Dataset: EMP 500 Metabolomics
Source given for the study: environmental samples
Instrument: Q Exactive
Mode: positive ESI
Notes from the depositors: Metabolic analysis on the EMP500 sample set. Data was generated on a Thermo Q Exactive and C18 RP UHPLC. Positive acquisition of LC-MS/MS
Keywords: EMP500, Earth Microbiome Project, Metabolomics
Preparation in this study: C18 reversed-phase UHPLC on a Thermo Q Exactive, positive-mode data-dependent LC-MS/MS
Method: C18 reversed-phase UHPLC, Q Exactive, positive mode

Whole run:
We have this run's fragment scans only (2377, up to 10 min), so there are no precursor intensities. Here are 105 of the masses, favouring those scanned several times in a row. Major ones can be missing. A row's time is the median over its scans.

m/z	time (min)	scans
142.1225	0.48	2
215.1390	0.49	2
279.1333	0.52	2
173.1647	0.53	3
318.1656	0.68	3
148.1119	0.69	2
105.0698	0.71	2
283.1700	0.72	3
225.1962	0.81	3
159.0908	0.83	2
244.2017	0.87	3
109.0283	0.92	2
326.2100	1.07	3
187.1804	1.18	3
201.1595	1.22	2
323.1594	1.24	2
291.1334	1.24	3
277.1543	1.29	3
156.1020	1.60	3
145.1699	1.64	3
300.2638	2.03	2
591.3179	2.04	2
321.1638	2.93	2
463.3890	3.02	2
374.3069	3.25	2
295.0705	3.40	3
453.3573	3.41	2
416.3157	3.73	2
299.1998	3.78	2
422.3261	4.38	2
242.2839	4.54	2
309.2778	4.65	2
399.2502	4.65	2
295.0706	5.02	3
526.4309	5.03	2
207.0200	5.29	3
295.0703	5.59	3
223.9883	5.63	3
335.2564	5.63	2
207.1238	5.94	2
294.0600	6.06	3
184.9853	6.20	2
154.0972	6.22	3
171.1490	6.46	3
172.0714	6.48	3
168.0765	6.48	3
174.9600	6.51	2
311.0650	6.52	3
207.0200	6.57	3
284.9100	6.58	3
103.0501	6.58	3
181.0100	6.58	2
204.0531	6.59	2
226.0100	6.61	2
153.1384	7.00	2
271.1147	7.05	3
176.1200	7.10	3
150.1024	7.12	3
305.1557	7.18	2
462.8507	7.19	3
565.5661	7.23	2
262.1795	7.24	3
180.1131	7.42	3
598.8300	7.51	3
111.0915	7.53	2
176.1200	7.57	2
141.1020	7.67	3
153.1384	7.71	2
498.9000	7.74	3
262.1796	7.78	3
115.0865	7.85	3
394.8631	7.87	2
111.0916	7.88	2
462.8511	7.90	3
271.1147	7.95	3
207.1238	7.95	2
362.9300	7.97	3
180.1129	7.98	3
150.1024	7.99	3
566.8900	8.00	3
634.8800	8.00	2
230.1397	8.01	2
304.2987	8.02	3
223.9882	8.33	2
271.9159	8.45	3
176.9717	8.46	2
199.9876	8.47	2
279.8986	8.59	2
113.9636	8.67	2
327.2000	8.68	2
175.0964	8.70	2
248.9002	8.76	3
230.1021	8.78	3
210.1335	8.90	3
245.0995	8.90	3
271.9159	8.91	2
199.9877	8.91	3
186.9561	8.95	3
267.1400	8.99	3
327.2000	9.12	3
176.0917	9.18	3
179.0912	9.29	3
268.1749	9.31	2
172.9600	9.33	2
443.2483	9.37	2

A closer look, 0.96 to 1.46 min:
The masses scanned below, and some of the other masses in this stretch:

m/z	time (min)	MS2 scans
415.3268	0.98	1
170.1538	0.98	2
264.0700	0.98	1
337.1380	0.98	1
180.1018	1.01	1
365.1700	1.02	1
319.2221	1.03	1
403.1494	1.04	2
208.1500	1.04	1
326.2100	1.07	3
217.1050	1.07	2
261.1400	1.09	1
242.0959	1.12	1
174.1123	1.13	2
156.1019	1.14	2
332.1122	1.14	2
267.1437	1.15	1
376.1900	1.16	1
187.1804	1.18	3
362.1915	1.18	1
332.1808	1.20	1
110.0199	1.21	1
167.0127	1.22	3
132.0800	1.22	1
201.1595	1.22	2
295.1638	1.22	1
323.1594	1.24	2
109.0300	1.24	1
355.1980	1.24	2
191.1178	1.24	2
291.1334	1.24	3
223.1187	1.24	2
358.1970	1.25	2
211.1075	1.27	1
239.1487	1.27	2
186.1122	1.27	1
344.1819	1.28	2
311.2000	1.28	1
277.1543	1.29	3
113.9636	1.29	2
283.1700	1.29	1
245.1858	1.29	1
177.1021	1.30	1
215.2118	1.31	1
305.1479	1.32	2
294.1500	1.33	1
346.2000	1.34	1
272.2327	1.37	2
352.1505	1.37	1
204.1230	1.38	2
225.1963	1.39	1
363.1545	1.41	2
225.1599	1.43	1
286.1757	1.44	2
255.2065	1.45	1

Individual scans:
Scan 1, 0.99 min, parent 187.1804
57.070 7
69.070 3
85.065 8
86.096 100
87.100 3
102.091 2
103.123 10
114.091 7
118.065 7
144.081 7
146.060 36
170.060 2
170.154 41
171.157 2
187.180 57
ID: The ion is C10H23N2O+.
Peaks: 57.070 = C4H9+ loss of C6H14N2O; 85.065 = C5H9O+ loss of C5H14N2; 86.096 = C5H12N+ loss of C5H11NO; 103.123 = C5H15N2+ loss of C5H8O; 114.091 = C6H12NO+ loss of C4H11N; 170.154 = C10H20NO+ loss of NH3; 187.180 = C10H23N2O+ precursor

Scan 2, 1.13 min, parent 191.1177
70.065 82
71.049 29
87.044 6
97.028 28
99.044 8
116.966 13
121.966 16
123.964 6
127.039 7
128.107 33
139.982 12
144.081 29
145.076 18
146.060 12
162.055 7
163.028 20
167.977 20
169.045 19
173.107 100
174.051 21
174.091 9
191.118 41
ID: Likely formula C11H14N2O ([M+H]+, ion C11H15N2O+).
Peaks: 70.065 = C4H8N+ loss of C7H7NO; 71.049 = C4H7O+ loss of C7H8N2; 144.081 = C10H10N+ loss of CH5NO; 145.076 = C9H9N2+ loss of C2H6O; 146.060 = C9H8NO+ loss of C2H7N; 173.107 = C11H13N2+ loss of H2O; 174.091 = C11H12NO+ loss of NH3; 191.118 = C11H15N2O+ precursor

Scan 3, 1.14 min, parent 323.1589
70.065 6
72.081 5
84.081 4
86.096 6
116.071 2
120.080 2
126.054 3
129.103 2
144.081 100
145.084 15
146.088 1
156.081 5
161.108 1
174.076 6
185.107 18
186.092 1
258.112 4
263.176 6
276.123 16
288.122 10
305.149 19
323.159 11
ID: Likely formula C16H22N2O5 ([M+H]+, ion C16H23N2O5+).
Peaks: 70.065 = C4H8N+; 72.081 = C4H10N+; 84.081 = C5H10N+; 86.096 = C5H12N+; 144.081 = C10H10N+ loss of C6H13NO5; 156.081 = C11H10N+ loss of C5H13NO5; 174.076 = C7H12NO4+ loss of C9H11NO; 185.107 = C12H13N2+ loss of C4H10O5; 258.112 = C15H16NO3+; 276.123 = C15H18NO4+ loss of CH5NO; 288.122 = C16H18NO4+ loss of H2O + NH3; 305.149 = C16H21N2O4+ loss of H2O; 323.159 = C16H23N2O5+ precursor
Candidates for C16H22N2O5 [M+H]+, with the chance of each: OCC1OC(O)C(NCCc2c[nH]c3ccccc23)C(O)C1O (in silico), p=0.07; NCCc1cn(C2OC(CO)C(O)C(O)C2O)c2ccccc12, p=0.06; OCC1OC(NCCc2c[nH]c3ccccc23)C(O)C(O)C1O (in silico), p=0.03; other, p=0.84

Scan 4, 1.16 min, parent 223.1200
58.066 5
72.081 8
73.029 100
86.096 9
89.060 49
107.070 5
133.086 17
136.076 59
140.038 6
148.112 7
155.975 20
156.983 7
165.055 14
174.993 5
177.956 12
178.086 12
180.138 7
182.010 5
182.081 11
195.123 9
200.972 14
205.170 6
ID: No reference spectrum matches. No confident formula. Small ions: 148.112 C10H14N+, 136.076 C8H10NO+, 89.060 C4H9O2+, 86.096 C5H12N+, 73.029 C3H5O2+, 72.081 C4H10N+. Commonly read as 136.076 (tyrosine immonium), 89.060 (polyethylene glycol unit), though other structures fit.

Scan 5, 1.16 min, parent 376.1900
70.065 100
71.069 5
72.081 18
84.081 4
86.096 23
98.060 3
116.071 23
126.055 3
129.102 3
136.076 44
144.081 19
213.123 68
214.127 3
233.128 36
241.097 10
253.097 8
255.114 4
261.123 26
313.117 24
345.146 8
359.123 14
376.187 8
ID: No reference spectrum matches. Candidate ion formulas, none certain: C16H30N3O5S+, score 0.14. Small ions: 144.081 C10H10N+, 116.071 C5H10NO2+, 86.096 C5H12N+, 72.081 C4H10N+, 70.065 C4H8N+. Commonly read as 86.096 (leucine or isoleucine immonium), 70.065 (proline immonium), though other structures fit.

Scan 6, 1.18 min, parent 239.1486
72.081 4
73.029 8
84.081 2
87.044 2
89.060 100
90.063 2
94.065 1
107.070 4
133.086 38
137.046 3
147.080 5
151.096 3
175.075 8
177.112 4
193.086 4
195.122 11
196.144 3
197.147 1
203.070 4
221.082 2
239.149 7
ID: [M+H]+ of C10H22O6, probably pentaethylene glycol, OCCOCCOCCOCCOCCO. Likely class: Organooxygen compounds.
Peaks: 73.029 = C3H5O2+; 89.060 = C4H9O2+ from *CCOCCO; 133.086 = C6H13O3+ from *CCOCCOCCO; 195.122 = C8H19O5+ loss of C2H4O; 239.149 = C10H23O6+ precursor
Candidates for C10H22O6 [M+H]+, with the chance of each: pentaethylene glycol, OCCOCCOCCOCCOCCO, p=0.86; other, p=0.14

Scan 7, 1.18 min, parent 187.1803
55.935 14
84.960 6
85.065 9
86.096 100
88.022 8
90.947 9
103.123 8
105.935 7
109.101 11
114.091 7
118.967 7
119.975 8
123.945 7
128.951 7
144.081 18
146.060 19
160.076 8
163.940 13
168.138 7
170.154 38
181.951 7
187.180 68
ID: Likely formula C10H22N2O ([M+H]+, ion C10H23N2O+).
Peaks: 85.065 = C5H9O+ loss of C5H14N2; 86.096 = C5H12N+ loss of C5H11NO; 103.123 = C5H15N2+ loss of C5H8O; 109.101 = C8H13+; 114.091 = C6H12NO+ loss of C4H11N; 170.154 = C10H20NO+ loss of NH3; 187.180 = C10H23N2O+ precursor

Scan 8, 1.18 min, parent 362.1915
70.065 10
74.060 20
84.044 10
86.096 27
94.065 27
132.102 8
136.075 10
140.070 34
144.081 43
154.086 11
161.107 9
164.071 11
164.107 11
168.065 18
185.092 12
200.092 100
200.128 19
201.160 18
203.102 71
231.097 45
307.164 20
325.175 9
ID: Likely formula C15H27N3O7 ([M+H]+, ion C15H28N3O7+). This scan alone may not settle the call.
Peaks: 70.065 = C4H8N+; 74.060 = C3H8NO+; 84.044 = C4H6NO+; 86.096 = C5H12N+; 94.065 = C6H8N+; 132.102 = C6H14NO2+; 136.075 = C8H10NO+; 140.070 = C7H10NO2+; 144.081 = C10H10N+; 154.086 = C8H12NO2+; 161.107 = C10H13N2+; 164.071 = C9H10NO2+; 164.107 = C10H14NO+ loss of C5H14N2O6; 168.065 = C8H10NO3+ loss of C7H18N2O4; 185.092 = C8H13N2O3+ loss of C7H15NO4; 200.092 = C9H14NO4+ loss of C6H14N2O3; 200.128 = C10H18NO3+ loss of C5H10N2O4; 201.160 = C10H21N2O2+ loss of C5H7NO5; 203.102 = C8H15N2O4+ loss of C7H13NO3; 231.097 = C9H15N2O5+ loss of C6H13NO2

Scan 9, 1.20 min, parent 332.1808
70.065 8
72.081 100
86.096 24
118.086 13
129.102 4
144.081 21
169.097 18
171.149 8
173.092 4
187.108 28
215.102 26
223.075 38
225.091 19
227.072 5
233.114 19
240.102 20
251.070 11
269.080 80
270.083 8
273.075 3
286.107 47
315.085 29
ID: Best ion formula, uncertain: C14H26N3O6+.
Peaks: 70.065 = C4H8N+; 72.081 = C4H10N+; 86.096 = C5H12N+; 118.086 = C5H12NO2+; 144.081 = C10H10N+; 169.097 = C8H13N2O2+ loss of C6H13NO4; 171.149 = C9H19N2O+ loss of C5H7NO5; 173.092 = C7H13N2O3+ loss of C7H13NO3; 187.108 = C8H15N2O3+ loss of C6H11NO3; 215.102 = C9H15N2O4+ loss of C5H11NO2; 233.114 = C9H17N2O5+ loss of C5H9NO
Candidates for C14H25N3O6 [M+H]+, with the chance of each: Val-Asp-Val, CC(C)C(N)C(=O)NC(CC(=O)O)C(=O)NC(C(=O)O)C(C)C, p=0.15; Val-Val-Asp, CC(C)C(N)C(=O)NC(C(=O)NC(CC(=O)O)C(=O)O)C(C)C, p=0.09; Asp-Val-Val, CC(C)C(NC(=O)C(NC(=O)C(N)CC(=O)O)C(C)C)C(=O)O, p=0.05; CCCC(NC(=O)C(CC(=O)O)NC(=O)C(N)C(C)C)C(=O)O (in silico), p=0.03; other, p=0.68

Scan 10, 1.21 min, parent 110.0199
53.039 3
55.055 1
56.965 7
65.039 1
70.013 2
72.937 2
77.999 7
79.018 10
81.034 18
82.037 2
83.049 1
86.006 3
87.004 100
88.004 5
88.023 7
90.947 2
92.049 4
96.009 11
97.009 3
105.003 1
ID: Likely inorganic or metal-containing ion. This scan alone may not settle the call.

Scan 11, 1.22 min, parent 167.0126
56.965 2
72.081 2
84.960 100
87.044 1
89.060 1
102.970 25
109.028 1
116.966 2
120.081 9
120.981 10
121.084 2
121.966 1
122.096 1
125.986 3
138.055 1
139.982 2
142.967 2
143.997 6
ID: Likely calcium adduct ion: CaC5H7N2O2+.

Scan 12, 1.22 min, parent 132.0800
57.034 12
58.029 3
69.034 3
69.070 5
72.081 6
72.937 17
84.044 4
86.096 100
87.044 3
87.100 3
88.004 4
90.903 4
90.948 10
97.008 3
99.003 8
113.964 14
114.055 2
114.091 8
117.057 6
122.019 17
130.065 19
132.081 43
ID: Best ion formula, uncertain: C9H10N+. Much of the strong signal is not assigned to this ion.

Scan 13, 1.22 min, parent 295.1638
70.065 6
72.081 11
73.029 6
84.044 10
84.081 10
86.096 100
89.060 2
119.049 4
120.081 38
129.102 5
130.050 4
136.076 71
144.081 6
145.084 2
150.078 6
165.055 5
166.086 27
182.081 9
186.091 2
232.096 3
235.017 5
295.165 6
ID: Likely H-Tyr-Leu-OH, CC(C)CC(NC(=O)C(N)Cc1ccc(O)cc1)C(=O)O or a close isomer (C15H22N2O4, [M+H]+).
Peaks: 70.065 = C4H8N+; 72.081 = C4H10N+; 73.029 = C3H5O2+; 84.044 = C4H6NO+; 84.081 = C5H10N+; 86.096 = C5H12N+; 119.049 = C8H7O+ loss of C7H16N2O3; 120.081 = C8H10N+ loss of C7H13NO4; 129.102 = C6H13N2O+ loss of C9H10O3; 130.050 = C5H8NO3+ loss of C10H15NO; 136.076 = C8H10NO+ loss of C7H13NO3; 144.081 = C10H10N+ loss of C5H13NO4; 165.055 = C9H9O3+ loss of C6H14N2O; 166.086 = C9H12NO2+ loss of C6H11NO2; 182.081 = C9H12NO3+ loss of C6H11NO; 295.165 = C15H23N2O4+ precursor

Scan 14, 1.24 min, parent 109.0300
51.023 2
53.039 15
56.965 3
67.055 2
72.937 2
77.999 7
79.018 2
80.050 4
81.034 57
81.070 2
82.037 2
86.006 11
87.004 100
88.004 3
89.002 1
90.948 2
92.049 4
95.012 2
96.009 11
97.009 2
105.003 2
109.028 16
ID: Likely formula C6H4O2 ([M+H]+, ion C6H5O2+). Much of the strong signal is not assigned to this ion.

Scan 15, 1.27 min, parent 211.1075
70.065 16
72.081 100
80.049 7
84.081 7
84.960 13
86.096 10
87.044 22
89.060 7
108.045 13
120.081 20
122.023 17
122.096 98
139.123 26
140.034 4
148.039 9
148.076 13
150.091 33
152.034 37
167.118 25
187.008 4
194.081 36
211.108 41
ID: Likely formula C10H14N2O3 ([M+H]+, ion C10H15N2O3+).
Peaks: 70.065 = C4H8N+ loss of C6H7NO3; 72.081 = C4H10N+ loss of C6H5NO3; 80.049 = C5H6N+ loss of C5H9NO3; 84.081 = C5H10N+ loss of C5H5NO3; 86.096 = C5H12N+ loss of C5H3NO3; 87.044 = C4H7O2+ loss of C6H8N2O; 89.060 = C4H9O2+ loss of C6H6N2O; 108.045 = C6H6NO+ loss of C4H9NO2; 120.081 = C8H10N+ loss of C2H5NO3; 122.023 = C6H4NO2+ loss of C4H11NO; 122.096 = C8H12N+ loss of C2H3NO3; 139.123 = C8H15N2+ loss of C2O3; 148.039 = C8H6NO2+; 148.076 = C9H10NO+ loss of CH5NO2; 150.091 = C9H12NO+ loss of CH3NO2; 152.034 = C7H6NO3+ loss of C3H9N; 167.118 = C9H15N2O+ loss of CO2; 194.081 = C10H12NO3+ loss of NH3; 211.108 = C10H15N2O3+ precursor
Candidates for C10H14N2O3 [M+H]+, with the chance of each: NCCCCn1c(C=O)ccc1C(=O)O (in silico), p=0.12; other, p=0.88

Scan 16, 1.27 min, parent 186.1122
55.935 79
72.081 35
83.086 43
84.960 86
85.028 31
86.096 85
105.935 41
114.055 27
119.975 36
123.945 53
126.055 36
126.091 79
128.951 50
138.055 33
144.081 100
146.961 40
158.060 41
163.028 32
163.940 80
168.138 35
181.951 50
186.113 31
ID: Likely formula C9H15NO3 ([M+H]+, ion C9H16NO3+). Much of the strong signal is not assigned to this ion.

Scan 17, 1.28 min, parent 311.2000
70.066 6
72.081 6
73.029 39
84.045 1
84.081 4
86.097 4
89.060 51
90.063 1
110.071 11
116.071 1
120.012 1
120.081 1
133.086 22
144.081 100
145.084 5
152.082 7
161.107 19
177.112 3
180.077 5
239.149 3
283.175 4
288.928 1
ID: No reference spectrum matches. No confident formula. Small ions: 161.107 C10H13N2+, 133.086 C6H13O3+, 110.071 C5H8N3+, 89.060 C4H9O2+, 73.029 C3H5O2+, 72.081 C4H10N+, 70.066 C4H8N+. Commonly read as 133.086 (polyethylene glycol unit), 89.060 (polyethylene glycol unit), though other structures fit.

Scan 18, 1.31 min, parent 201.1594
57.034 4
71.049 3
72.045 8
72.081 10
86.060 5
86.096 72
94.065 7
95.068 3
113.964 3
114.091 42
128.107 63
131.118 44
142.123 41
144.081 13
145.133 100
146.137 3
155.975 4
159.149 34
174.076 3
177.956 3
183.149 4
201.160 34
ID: [M+H]+ of C10H20N2O2; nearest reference CCC(=O)NCCCCCNC(C)=O, or a close isomer.
Peaks: 57.034 = C3H5O+ loss of C7H16N2O; 72.045 = C3H6NO+ loss of C7H15NO; 72.081 = C4H10N+ loss of C6H11NO2; 86.060 = C4H8NO+ loss of C6H13NO; 86.096 = C5H12N+ loss of C5H9NO2; 114.091 = C6H12NO+ loss of C4H9NO; 128.107 = C7H14NO+ loss of C3H7NO; 131.118 = C6H15N2O+ loss of C4H6O; 142.123 = C8H16NO+ loss of C2H5NO; 145.133 = C7H17N2O+ loss of C3H4O; 159.149 = C8H19N2O+ loss of C2H2O; 183.149 = C10H19N2O+ loss of H2O; 201.160 = C10H21N2O2+ precursor

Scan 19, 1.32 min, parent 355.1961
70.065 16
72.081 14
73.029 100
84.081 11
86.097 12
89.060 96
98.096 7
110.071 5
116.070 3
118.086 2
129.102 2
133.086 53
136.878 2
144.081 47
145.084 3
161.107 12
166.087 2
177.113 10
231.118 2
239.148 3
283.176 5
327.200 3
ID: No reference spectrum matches. No confident formula. Small ions: 161.107 C10H13N2+, 144.081 C10H10N+, 133.086 C6H13O3+, 110.071 C5H8N3+, 98.096 C6H12N+, 89.060 C4H9O2+, 86.097 C5H12N+, 84.081 C5H10N+, 73.029 C3H5O2+, 72.081 C4H10N+, 70.065 C4H8N+. Commonly read as 133.086 (polyethylene glycol unit), 89.060 (polyethylene glycol unit), 70.065 (proline immonium), though other structures fit.

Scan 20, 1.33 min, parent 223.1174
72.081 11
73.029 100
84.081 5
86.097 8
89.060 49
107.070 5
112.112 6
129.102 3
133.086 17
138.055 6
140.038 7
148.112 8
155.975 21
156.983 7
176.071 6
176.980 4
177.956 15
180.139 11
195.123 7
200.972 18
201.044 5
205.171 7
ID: Likely formula C9H18O6 ([M+H]+, ion C9H19O6+).
Peaks: 73.029 = C3H5O2+ loss of C6H14O4; 89.060 = C4H9O2+ loss of C5H10O4; 107.070 = C4H11O3+ loss of C5H8O3; 133.086 = C6H13O3+ loss of C3H6O3; 195.123 = C8H19O5+ loss of CO
Candidates for C9H18O6 [M+H]+, with the chance of each: 2-[2-[2-(2-hydroxyethoxy)ethoxy]ethoxy]ethyl formate, O=COCCOCCOCCOCCO, p=0.60; other, p=0.40

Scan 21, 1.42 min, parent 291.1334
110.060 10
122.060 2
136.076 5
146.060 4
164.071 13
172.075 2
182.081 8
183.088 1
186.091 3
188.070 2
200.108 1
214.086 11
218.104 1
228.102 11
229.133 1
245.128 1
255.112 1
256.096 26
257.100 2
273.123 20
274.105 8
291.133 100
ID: Likely formula C15H18N2O4 ([M+H]+, ion C15H19N2O4+).
Peaks: 110.060 = C6H8NO+ loss of C9H11NO3; 122.060 = C7H8NO+ loss of C8H11NO3; 136.076 = C8H10NO+ loss of C7H9NO3; 146.060 = C9H8NO+ loss of C6H11NO3; 164.071 = C9H10NO2+ loss of C6H9NO2; 172.075 = C11H10NO+ loss of C4H9NO3; 182.081 = C9H12NO3+ loss of C6H7NO; 186.091 = C12H12NO+ loss of C3H7NO3; 188.070 = C11H10NO2+ loss of C4H9NO2; 214.086 = C13H12NO2+ loss of C2H7NO2; 228.102 = C14H14NO2+ loss of CH5NO2; 229.133 = C14H17N2O+ loss of CH2O3; 255.112 = C15H15N2O2+ loss of 2 H2O; 256.096 = C15H14NO3+ loss of H2O + NH3; 273.123 = C15H17N2O3+ loss of H2O; 291.133 = C15H19N2O4+ precursor

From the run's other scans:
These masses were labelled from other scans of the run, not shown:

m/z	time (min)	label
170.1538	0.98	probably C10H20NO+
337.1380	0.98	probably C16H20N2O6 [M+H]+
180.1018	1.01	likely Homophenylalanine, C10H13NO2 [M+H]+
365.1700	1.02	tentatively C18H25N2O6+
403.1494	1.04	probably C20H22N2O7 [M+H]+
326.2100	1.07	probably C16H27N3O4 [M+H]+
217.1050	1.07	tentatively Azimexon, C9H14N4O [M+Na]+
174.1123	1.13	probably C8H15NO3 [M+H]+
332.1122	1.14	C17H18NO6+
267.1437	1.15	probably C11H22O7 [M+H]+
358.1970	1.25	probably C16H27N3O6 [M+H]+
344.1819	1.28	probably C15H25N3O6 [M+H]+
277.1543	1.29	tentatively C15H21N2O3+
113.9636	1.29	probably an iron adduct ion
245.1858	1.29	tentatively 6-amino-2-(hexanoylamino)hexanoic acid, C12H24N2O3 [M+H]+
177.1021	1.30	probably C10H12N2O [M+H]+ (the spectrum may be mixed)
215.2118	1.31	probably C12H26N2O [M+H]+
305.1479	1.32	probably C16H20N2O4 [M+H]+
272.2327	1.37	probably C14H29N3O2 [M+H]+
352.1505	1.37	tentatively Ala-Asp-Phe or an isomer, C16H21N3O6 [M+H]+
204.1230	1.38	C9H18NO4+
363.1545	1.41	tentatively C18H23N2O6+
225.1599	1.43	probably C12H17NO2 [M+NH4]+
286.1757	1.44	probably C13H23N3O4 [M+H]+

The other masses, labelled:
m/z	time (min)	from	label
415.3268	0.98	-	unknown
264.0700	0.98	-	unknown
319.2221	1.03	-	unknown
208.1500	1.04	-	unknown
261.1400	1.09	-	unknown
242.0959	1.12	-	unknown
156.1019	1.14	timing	probably [M+H-H2O]+ of the molecule that gives 174.1123 (C8H15NO3)
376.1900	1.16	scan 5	unknown
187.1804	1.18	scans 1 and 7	probably C10H22N2O [M+H]+
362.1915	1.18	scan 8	probably C15H27N3O7 [M+H]+
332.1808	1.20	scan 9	tentatively C14H26N3O6+
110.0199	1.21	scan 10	probably an inorganic or metal-containing ion
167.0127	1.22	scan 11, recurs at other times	probably a calcium adduct ion (perhaps background, or a peak's tail)
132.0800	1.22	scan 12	tentatively C9H10N+ (the spectrum may be mixed)
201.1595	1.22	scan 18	tentatively CCC(=O)NCCCCCNC(C)=O or an isomer, C10H20N2O2 [M+H]+
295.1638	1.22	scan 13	likely H-Tyr-Leu-OH or an isomer, C15H22N2O4 [M+H]+
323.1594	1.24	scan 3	probably C16H22N2O5 [M+H]+
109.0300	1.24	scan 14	probably C6H4O2 [M+H]+ (the spectrum may be mixed)
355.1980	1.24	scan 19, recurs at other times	unknown (perhaps background, or a peak's tail)
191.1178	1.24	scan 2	probably C11H14N2O [M+H]+
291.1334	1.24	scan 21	probably C15H18N2O4 [M+H]+
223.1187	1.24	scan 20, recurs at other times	probably C9H18O6 [M+H]+ (perhaps background, or a peak's tail)
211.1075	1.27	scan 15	probably C10H14N2O3 [M+H]+
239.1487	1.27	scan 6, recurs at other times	likely pentaethylene glycol, C10H22O6 [M+H]+, usually a lab contaminant (perhaps background, or a peak's tail)
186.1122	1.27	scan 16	probably C9H15NO3 [M+H]+ (the spectrum may be mixed)
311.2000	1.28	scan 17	unknown
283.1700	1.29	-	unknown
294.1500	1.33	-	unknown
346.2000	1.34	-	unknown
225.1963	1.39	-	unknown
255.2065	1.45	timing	probably [M+H-NH3]+ of the molecule that gives 272.2327 (C14H29N3O2)

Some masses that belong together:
- At 1.13 min, 2 masses probably come from one molecule, C8H15NO3: 174.1123 [M+H]+ and 156.1019 [M+H-H2O]+.
- At 1.37 min, 2 masses probably come from one molecule, C14H29N3O2: 272.2327 [M+H]+ and 255.2065 [M+H-NH3]+.